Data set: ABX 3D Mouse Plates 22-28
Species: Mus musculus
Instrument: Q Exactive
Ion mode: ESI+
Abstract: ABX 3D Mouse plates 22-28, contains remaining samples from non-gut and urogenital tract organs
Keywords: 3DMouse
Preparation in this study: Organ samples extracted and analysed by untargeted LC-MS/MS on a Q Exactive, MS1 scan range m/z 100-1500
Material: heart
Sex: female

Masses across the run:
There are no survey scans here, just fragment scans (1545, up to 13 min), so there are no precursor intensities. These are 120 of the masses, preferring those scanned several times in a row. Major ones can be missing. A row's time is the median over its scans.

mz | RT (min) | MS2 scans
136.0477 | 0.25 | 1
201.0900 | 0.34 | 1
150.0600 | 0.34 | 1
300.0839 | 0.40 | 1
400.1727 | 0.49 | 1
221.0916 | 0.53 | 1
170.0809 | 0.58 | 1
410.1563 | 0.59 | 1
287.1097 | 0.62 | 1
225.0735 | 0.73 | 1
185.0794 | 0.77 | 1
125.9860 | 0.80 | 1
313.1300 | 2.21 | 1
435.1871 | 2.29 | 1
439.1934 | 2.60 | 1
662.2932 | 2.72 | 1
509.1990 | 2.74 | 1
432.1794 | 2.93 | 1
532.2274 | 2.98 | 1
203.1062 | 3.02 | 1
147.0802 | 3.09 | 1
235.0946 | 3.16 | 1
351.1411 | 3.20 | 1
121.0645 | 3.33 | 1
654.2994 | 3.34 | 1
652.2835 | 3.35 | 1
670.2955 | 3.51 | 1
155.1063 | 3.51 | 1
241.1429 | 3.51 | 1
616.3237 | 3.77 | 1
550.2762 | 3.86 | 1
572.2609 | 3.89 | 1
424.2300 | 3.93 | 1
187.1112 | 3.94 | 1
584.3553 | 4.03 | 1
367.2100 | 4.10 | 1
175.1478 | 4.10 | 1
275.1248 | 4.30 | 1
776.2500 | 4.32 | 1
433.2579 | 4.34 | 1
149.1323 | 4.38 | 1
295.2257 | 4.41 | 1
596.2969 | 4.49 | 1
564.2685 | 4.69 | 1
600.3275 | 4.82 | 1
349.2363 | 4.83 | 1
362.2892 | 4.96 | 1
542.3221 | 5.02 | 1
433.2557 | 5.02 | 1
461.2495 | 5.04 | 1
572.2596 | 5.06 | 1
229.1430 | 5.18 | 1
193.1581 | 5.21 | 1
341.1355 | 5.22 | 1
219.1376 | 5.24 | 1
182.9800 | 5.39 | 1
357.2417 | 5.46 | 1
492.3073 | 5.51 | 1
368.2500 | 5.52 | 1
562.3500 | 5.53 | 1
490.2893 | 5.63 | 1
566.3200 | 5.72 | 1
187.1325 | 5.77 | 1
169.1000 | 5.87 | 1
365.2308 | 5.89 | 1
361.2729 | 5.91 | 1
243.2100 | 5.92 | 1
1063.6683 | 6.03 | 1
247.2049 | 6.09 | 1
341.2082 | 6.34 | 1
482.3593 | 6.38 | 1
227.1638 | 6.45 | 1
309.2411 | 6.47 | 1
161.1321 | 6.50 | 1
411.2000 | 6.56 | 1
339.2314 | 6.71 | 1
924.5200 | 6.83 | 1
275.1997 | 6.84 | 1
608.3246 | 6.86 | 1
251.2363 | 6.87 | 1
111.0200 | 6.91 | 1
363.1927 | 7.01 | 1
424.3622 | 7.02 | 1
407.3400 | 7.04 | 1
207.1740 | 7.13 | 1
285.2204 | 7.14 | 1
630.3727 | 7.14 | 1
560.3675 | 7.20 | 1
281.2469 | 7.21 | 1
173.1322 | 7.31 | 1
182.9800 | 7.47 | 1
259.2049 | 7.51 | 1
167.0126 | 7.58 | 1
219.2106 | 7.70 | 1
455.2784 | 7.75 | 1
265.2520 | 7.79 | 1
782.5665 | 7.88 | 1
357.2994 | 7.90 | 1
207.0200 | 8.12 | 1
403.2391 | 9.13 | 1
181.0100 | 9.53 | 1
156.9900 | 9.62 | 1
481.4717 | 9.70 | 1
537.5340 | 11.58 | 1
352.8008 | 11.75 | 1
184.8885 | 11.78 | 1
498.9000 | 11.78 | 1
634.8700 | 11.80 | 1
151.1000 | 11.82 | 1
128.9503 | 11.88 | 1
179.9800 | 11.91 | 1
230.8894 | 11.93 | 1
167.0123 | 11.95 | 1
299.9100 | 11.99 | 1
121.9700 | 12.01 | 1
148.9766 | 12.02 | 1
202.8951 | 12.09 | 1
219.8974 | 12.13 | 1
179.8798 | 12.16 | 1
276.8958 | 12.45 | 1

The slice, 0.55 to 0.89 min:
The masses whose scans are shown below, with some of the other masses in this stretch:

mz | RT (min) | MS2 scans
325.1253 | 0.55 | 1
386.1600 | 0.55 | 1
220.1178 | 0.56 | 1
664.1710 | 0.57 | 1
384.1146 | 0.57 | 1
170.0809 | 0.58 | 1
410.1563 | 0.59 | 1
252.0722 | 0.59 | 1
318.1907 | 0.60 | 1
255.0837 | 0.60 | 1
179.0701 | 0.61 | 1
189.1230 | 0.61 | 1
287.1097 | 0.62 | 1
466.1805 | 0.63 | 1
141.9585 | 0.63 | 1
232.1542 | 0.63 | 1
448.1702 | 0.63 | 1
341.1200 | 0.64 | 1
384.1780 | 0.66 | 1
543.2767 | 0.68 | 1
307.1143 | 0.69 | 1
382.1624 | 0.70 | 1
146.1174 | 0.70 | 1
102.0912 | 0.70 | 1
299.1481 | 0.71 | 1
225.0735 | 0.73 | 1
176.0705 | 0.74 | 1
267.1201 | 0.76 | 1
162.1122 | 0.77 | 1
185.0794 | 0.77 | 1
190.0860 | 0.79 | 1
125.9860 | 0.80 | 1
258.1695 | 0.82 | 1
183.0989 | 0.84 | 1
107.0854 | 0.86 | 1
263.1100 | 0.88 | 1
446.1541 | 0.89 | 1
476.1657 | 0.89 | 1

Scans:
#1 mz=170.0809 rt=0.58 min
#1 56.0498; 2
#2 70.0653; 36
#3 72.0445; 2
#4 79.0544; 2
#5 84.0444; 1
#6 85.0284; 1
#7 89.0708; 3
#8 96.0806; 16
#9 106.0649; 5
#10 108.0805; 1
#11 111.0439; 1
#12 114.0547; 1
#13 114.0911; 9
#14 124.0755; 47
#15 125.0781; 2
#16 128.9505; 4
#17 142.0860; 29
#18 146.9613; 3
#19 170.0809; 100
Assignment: Ion formula C8H12NO3+; adduct and structure open. Estimated probability 1.00.
Assigned peaks:
m/z 56.0498 C3H6N+
m/z 70.0653 C4H8N+
m/z 96.0806 C6H10N+ loss of C2H2O3
m/z 106.0649 C7H8N+ loss of CH2O2 + H2O
m/z 114.0911 C6H12NO+ loss of C2O2
m/z 124.0755 C7H10NO+ loss of CH2O2
m/z 142.0860 C7H12NO2+ loss of CO
m/z 170.0809 C8H12NO3+ (precursor)
Ranked candidates for C8H11NO3 [M+H]+:
CC1OC(=O)C2CCCN2C1=O, p=0.13
other, p=0.87

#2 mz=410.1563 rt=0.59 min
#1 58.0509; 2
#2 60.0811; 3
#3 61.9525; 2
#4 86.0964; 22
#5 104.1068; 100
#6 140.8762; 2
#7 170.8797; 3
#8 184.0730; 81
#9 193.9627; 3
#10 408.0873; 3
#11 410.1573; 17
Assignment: Best ion formula, uncertain: C16H29NO9P+. This ion alone may not settle the call. Estimated probability 0.52.
Assigned peaks:
m/z 86.0964 C5H12N+
m/z 104.1068 C5H14NO+
m/z 184.0730 C5H15NO4P+
m/z 410.1573 C16H29NO9P+ (precursor)

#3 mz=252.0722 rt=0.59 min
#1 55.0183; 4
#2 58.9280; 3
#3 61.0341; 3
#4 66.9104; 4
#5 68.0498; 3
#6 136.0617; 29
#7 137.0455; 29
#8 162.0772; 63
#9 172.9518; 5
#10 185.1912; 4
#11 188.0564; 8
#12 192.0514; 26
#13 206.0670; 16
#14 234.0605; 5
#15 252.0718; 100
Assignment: Ion formula C9H10N5O4+; adduct and structure open. Estimated probability 1.00. Class: Carboxylic acids and derivatives.
Assigned peaks:
m/z 55.0183 C3H3O+
m/z 68.0498 C4H6N+
m/z 136.0617 C5H6N5+
m/z 137.0455 C5H5N4O+
m/z 162.0772 C7H8N5+ loss of C2H2O4
m/z 188.0564 C8H6N5O+ loss of CH2O2 + H2O
m/z 192.0514 C7H6N5O2+ loss of C2H4O2
m/z 206.0670 C8H8N5O2+ loss of CH2O2
m/z 252.0718 C9H10N5O4+ (precursor)

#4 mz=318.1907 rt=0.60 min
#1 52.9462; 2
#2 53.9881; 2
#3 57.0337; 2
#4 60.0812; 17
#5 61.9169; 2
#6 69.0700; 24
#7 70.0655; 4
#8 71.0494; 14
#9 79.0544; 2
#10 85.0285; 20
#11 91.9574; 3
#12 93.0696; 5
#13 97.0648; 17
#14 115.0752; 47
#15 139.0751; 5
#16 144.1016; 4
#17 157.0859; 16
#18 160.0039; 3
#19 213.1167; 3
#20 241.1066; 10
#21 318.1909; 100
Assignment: Fragments are those of a acylcarnitine. Mass fits CAR 8:1;O2, C15H27NO6, as [M+H]+.
Assigned peaks:
m/z 57.0337 C3H5O+
m/z 60.0812 C3H10N+
m/z 69.0700 C5H9+
m/z 70.0655 C4H8N+
m/z 71.0494 C4H7O+
m/z 79.0544 C6H7+
m/z 85.0285 C4H5O2+
m/z 93.0696 C7H9+
m/z 97.0648 C6H9O+
m/z 115.0752 C6H11O2+
m/z 139.0751 C8H11O2+
m/z 144.1016 C7H14NO2+
m/z 157.0859 C8H13O3+
m/z 241.1066 C12H17O5+
m/z 318.1909 C15H28NO6+ (precursor)

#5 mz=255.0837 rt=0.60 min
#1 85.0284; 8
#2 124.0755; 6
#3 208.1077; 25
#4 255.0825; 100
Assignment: Best ion formula, uncertain: C10H16NaO6+. This scan alone may not settle the call.

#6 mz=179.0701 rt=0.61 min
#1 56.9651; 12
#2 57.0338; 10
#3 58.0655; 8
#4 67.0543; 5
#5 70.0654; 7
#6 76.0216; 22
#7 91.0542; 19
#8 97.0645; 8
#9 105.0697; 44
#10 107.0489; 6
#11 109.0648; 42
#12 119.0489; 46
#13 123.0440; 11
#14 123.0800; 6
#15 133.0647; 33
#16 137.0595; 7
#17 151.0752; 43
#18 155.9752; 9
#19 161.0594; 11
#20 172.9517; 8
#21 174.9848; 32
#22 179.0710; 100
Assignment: Formula only (level 4): C10H10O3, [M+H]+.
Assigned peaks:
m/z 57.0338 C3H5O+
m/z 67.0543 C5H7+
m/z 91.0542 C7H7+ loss of C3H4O3
m/z 97.0645 C6H9O+ loss of C4H2O2
m/z 105.0697 C8H9+ loss of C2H2O3
m/z 107.0489 C7H7O+ loss of C3H4O2
m/z 109.0648 C7H9O+ loss of C3H2O2
m/z 119.0489 C8H7O+ loss of C2H4O2
m/z 123.0440 C7H7O2+ loss of C3H4O
m/z 123.0800 C8H11O+ loss of C2O2
m/z 133.0647 C9H9O+ loss of CH2O2
m/z 137.0595 C8H9O2+ loss of C2H2O
m/z 151.0752 C9H11O2+ loss of CO
m/z 161.0594 C10H9O2+ loss of H2O
m/z 179.0710 C10H11O3+ (precursor)

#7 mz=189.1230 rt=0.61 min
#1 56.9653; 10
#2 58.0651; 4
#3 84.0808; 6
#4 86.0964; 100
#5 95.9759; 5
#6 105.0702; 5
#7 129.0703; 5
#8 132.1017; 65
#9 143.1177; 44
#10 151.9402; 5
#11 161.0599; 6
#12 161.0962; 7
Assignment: Ion C8H17N2O3+, likely [M+H]+ of C8H16N2O3; structure open. Estimated probability 0.95. Class: Carboxylic acids and derivatives.
Assigned peaks:
m/z 58.0651 C3H8N+
m/z 84.0808 C5H10N+
m/z 86.0964 C5H12N+
m/z 132.1017 C6H14NO2+ loss of C2H3NO
m/z 143.1177 C7H15N2O+ loss of CH2O2
Ranked candidates for C8H16N2O3 [M+H]+:
Gly-Ile, CCC(C)C(NC(=O)CN)C(=O)O, p=0.15
Gly-Leu, CC(C)CC(NC(=O)CN)C(=O)O, p=0.12
other, p=0.73

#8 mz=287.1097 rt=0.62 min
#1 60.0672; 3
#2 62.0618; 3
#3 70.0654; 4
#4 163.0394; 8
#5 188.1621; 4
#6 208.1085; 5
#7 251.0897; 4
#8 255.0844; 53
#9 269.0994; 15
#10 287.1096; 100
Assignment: Ion C11H20NaO7+, likely [M+Na]+ of C11H20O7; structure open. Estimated probability 0.77.
Assigned peaks:
m/z 163.0394 C9H7O3+
m/z 255.0844 C10H16NaO6+ loss of CH4O
m/z 269.0994 C11H18NaO6+ loss of H2O
m/z 287.1096 C11H20NaO7+ (precursor)

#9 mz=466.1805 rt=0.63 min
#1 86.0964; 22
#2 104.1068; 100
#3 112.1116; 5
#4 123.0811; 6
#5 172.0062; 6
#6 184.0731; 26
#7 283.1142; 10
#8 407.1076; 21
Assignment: Tentatively the lipid LPC 9:1;O3 (C17H34NO10P, [M+Na]+). Estimated probability 0.80.
Assigned peaks:
m/z 86.0964 C5H12N+
m/z 104.1068 C5H14NO+
m/z 112.1116 C7H14N+
m/z 123.0811 C8H11O+
m/z 283.1142 C12H20NaO6+
m/z 407.1076 C14H25NaO10P+ loss of C3H9N

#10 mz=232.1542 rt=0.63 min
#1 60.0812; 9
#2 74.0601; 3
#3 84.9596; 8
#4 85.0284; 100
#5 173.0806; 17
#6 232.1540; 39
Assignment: C11H22NO4, seen as [M]+: CAR 4:0. Branching and the place of the chain on the backbone are not determined.
Assigned peaks:
m/z 60.0812 C3H10N+
m/z 85.0284 C4H5O2+
m/z 173.0806 C8H13O4+ loss of C3H9N
m/z 232.1540 C11H22NO4+ (precursor)

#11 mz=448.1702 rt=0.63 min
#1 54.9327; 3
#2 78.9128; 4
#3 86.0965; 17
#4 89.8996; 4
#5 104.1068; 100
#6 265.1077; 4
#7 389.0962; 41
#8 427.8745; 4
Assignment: Best ion formula, uncertain: C17H32NNaO9P+. This ion alone may not settle the call. Estimated probability 0.77.
Assigned peaks:
m/z 86.0965 C5H12N+
m/z 104.1068 C5H14NO+
m/z 389.0962 C14H23NaO9P+ loss of C3H9N

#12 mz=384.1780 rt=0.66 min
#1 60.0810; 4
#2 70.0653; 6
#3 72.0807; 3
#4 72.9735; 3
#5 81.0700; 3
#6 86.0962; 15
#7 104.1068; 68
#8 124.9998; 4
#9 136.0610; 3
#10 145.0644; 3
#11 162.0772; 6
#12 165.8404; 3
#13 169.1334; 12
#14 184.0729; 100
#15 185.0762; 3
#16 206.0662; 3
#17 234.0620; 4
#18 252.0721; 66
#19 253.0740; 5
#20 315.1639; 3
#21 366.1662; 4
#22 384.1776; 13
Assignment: Tentatively the lipid LPC 7:1;O (C15H30NO8P, [M+H]+). Estimated probability 0.64.
Assigned peaks:
m/z 60.0810 C3H10N+
m/z 70.0653 C4H8N+
m/z 86.0962 C5H12N+
m/z 104.1068 C5H14NO+
m/z 184.0729 C5H15NO4P+
m/z 384.1776 C15H31NO8P+ (precursor)

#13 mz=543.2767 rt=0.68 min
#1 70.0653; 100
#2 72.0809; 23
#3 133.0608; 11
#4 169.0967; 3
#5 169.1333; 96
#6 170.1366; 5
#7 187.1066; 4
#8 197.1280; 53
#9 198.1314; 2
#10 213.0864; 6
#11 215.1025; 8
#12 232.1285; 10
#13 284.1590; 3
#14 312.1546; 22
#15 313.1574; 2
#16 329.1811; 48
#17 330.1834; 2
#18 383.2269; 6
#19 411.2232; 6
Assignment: Ion C23H39N6O9+, likely [M+H]+ of C23H38N6O9; structure open. Estimated probability 1.00. Class: Polypeptides.
Assigned peaks:
m/z 70.0653 C4H8N+
m/z 72.0809 C4H10N+
m/z 133.0608 C4H9N2O3+
m/z 169.1333 C9H17N2O+
m/z 187.1066 C8H15N2O3+
m/z 197.1280 C10H17N2O2+
m/z 213.0864 C9H13N2O4+
m/z 215.1025 C9H15N2O4+
m/z 232.1285 C9H18N3O4+
m/z 312.1546 C14H22N3O5+
m/z 411.2232 C19H31N4O6+
Ranked candidates for C23H38N6O9 [M+H]+:
CC(C)C(N)C(=O)NC(CC(=O)O)C(=O)N1CCCC1C(=O)NC(C(=O)NC(CC(N)=O)C(=O)O)C(C)C (in silico), p=0.20
other, p=0.80

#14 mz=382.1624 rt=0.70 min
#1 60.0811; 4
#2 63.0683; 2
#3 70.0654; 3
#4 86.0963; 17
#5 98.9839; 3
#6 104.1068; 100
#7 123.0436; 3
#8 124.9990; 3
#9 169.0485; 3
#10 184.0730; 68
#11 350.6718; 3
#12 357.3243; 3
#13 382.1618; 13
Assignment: Small ions: 104.1068 C5H14NO+, 86.0963 C5H12N+. Commonly read as 104.1068 (choline), though other structures fit. Candidate ion formulas, none certain: C15H29NO8P+, score 0.24.

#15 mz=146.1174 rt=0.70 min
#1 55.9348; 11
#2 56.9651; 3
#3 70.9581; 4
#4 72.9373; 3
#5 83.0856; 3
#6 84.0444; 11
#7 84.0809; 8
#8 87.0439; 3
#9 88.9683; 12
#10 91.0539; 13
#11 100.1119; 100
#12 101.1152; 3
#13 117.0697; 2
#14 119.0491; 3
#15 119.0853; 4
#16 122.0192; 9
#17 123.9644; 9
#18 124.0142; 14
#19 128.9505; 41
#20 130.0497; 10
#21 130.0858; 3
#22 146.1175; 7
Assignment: Ion formula C7H16NO2+; adduct and structure open. Estimated probability 1.00. Class: Carboxylic acids and derivatives.
Assigned peaks:
m/z 84.0444 C4H6NO+
m/z 84.0809 C5H10N+ loss of C2H6O2
m/z 100.1119 C6H14N+ loss of CH2O2
m/z 146.1175 C7H16NO2+ (precursor)

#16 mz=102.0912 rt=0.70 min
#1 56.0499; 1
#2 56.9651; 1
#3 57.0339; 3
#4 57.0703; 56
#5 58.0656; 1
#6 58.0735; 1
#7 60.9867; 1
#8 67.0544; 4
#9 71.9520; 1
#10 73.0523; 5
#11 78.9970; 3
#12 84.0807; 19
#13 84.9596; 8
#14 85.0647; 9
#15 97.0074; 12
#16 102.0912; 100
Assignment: Ion formula C5H12NO+; adduct and structure open. Estimated probability 1.00.
Assigned peaks:
m/z 57.0339 C3H5O+ loss of C2H7N
m/z 57.0703 C4H9+ loss of CH3NO
m/z 67.0544 C5H7+ loss of H2O + NH3
m/z 84.0807 C5H10N+ loss of H2O
m/z 85.0647 C5H9O+ loss of NH3
m/z 102.0912 C5H12NO+ (precursor)

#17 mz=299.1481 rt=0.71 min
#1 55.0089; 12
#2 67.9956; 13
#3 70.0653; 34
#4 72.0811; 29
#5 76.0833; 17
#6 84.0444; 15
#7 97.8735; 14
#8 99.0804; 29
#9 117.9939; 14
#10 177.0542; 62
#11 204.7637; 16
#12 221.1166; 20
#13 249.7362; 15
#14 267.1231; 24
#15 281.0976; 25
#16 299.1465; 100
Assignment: Neutral losses: CH4O to 267.1231. Small ions: 99.0804 C6H11O+, 84.0444 C4H6NO+, 72.0811 C4H10N+, 70.0653 C4H8N+. Commonly read as 84.0444 (glutamate or glutamine fragment), 70.0653 (proline immonium), though other structures fit.

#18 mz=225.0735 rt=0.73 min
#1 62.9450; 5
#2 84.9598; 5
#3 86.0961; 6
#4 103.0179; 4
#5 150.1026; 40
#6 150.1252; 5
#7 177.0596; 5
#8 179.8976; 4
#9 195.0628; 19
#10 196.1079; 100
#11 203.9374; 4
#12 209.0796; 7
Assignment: Neutral losses: CH2O to 195.0628.

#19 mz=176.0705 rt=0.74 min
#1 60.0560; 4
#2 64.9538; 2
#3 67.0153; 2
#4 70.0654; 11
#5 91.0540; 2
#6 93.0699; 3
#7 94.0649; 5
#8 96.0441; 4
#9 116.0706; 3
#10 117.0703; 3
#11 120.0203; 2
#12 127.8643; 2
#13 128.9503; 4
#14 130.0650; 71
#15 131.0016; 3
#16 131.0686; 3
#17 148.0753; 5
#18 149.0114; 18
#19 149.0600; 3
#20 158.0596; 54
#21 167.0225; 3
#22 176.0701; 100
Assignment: Ion formula C10H10NO2+; adduct and structure open. Estimated probability 1.00.
Assigned peaks:
m/z 94.0649 C6H8N+ loss of C4H2O2
m/z 96.0441 C5H6NO+ loss of C5H4O
m/z 117.0703 C9H9+ loss of CHNO2
m/z 130.0650 C9H8N+ loss of CH2O2
m/z 148.0753 C9H10NO+ loss of CO
m/z 149.0600 C9H9O2+ loss of HCN
m/z 158.0596 C10H8NO+ loss of H2O
m/z 176.0701 C10H10NO2+ (precursor)

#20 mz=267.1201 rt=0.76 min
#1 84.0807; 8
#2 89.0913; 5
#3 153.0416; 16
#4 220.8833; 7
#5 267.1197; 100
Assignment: Best ion formula, uncertain: C10H15N6O3+. This scan alone may not settle the call. Estimated probability 0.72.
Assigned peaks:
m/z 84.0807 C5H10N+
m/z 153.0416 C7H7NO3+•
m/z 267.1197 C10H15N6O3+ (precursor)

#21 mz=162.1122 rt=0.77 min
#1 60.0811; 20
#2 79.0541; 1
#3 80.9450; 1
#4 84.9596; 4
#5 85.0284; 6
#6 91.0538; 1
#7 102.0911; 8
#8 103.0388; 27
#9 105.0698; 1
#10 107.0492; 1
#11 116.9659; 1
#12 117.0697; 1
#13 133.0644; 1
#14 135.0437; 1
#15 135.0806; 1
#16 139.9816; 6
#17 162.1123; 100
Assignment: Ion formula C7H16NO3+; adduct and structure open. Estimated probability 1.00.
Assigned peaks:
m/z 60.0811 C3H10N+
m/z 85.0284 C4H5O2+
m/z 102.0911 C5H12NO+ loss of C2H4O2
m/z 103.0388 C4H7O3+ loss of C3H9N
m/z 162.1123 C7H16NO3+ (precursor)

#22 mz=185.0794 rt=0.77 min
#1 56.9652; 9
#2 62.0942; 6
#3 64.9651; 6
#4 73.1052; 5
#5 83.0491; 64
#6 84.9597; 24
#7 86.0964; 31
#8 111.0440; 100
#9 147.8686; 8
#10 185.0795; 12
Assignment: Small ions: 111.0440 C6H7O2+, 83.0491 C5H7O+.

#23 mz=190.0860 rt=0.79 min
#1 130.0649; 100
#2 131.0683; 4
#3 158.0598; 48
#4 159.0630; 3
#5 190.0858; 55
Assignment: Ion C11H12NO2+, likely [M+H]+ of C11H11NO2; structure open. Estimated probability 0.98.
Assigned peaks:
m/z 130.0649 C9H8N+ loss of C2H4O2
m/z 158.0598 C10H8NO+ loss of CH4O
m/z 190.0858 C11H12NO2+ (precursor)

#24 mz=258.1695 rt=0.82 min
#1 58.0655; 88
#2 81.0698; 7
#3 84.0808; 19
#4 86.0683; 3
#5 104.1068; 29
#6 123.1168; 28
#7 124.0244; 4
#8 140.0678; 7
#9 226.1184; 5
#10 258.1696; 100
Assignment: Ion C13H24NO4+, likely [M+H]+ of C13H23NO4; structure open. Estimated probability 0.96.
Assigned peaks:
m/z 58.0655 C3H8N+
m/z 81.0698 C6H9+
m/z 84.0808 C5H10N+
m/z 104.1068 C5H14NO+
m/z 123.1168 C9H15+
m/z 258.1696 C13H24NO4+ (precursor)
Ranked candidates for C13H23NO4 [M+H]+:
4-oxo-4-(2,2,6,6-tetramethylpiperidin-4-yl)oxybutanoic acid, CC1(C)CC(OC(=O)CCC(=O)O)CC(C)(C)N1, p=0.39
COC(=O)CC(=O)OC1CC(C)(C)NC(C)(C)C1, p=0.07
other, p=0.54

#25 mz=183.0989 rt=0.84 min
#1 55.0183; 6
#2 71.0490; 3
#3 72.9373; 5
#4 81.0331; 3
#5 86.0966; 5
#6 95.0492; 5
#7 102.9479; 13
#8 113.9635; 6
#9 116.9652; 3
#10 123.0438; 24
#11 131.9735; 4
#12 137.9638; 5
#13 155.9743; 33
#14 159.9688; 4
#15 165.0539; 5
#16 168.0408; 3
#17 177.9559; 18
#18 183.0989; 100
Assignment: Reads as inorganic or metal-containing ion. This scan alone may not settle the call. Estimated probability 0.78.

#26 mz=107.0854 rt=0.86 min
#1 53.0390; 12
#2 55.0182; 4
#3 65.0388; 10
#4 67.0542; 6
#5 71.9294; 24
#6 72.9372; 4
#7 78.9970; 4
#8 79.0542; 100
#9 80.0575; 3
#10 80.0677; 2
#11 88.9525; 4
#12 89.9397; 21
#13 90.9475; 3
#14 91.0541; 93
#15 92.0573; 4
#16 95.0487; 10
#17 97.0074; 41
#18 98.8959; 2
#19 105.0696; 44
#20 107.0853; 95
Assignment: Best ion formula, uncertain: C8H11+. This scan alone may not settle the call. Estimated probability 0.81.
Assigned peaks:
m/z 53.0390 C4H5+ loss of C4H6
m/z 65.0388 C5H5+ loss of C3H6
m/z 67.0542 C5H7+ loss of C3H4
m/z 79.0542 C6H7+ loss of C2H4
m/z 91.0541 C7H7+ loss of CH4
m/z 107.0853 C8H11+ (precursor)

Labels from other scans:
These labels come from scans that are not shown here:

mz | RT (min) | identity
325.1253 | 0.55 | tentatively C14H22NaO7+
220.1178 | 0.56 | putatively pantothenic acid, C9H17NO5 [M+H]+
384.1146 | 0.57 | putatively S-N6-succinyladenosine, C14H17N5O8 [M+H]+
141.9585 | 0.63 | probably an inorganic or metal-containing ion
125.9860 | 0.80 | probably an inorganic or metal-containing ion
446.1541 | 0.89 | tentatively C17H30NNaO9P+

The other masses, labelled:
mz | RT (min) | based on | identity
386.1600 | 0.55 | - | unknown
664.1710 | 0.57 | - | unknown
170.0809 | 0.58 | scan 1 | C8H12NO3+
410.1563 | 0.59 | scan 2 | tentatively C16H29NO9P+
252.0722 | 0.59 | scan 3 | C9H10N5O4+
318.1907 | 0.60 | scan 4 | CAR 8:1;O2, C15H27NO6 [M+H]+
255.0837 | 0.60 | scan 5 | tentatively C10H16NaO6+
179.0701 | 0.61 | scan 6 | probably C10H10O3 [M+H]+
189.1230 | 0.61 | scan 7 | probably C8H16N2O3 [M+H]+
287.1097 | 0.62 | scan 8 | probably C11H20O7 [M+Na]+
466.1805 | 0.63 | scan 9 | tentatively LPC 9:1;O3, C17H34NO10P [M+Na]+
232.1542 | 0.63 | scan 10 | putatively CAR 4:0, C11H22NO4 [M]+
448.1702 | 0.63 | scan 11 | tentatively C17H32NNaO9P+
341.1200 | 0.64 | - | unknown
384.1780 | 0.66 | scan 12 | tentatively LPC 7:1;O, C15H30NO8P [M+H]+
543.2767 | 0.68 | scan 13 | probably C23H38N6O9 [M+H]+
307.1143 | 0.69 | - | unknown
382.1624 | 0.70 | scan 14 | unknown
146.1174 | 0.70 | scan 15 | C7H16NO2+
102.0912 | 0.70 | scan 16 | C5H12NO+
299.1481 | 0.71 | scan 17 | unknown
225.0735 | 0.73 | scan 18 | unknown
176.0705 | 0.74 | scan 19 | C10H10NO2+
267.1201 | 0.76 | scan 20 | tentatively C10H15N6O3+
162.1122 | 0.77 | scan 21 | C7H16NO3+
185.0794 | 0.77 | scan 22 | unknown
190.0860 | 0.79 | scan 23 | probably C11H11NO2 [M+H]+
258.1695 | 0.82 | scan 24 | probably C13H23NO4 [M+H]+
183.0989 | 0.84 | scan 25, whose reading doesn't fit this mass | unknown
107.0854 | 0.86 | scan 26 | tentatively C8H11+
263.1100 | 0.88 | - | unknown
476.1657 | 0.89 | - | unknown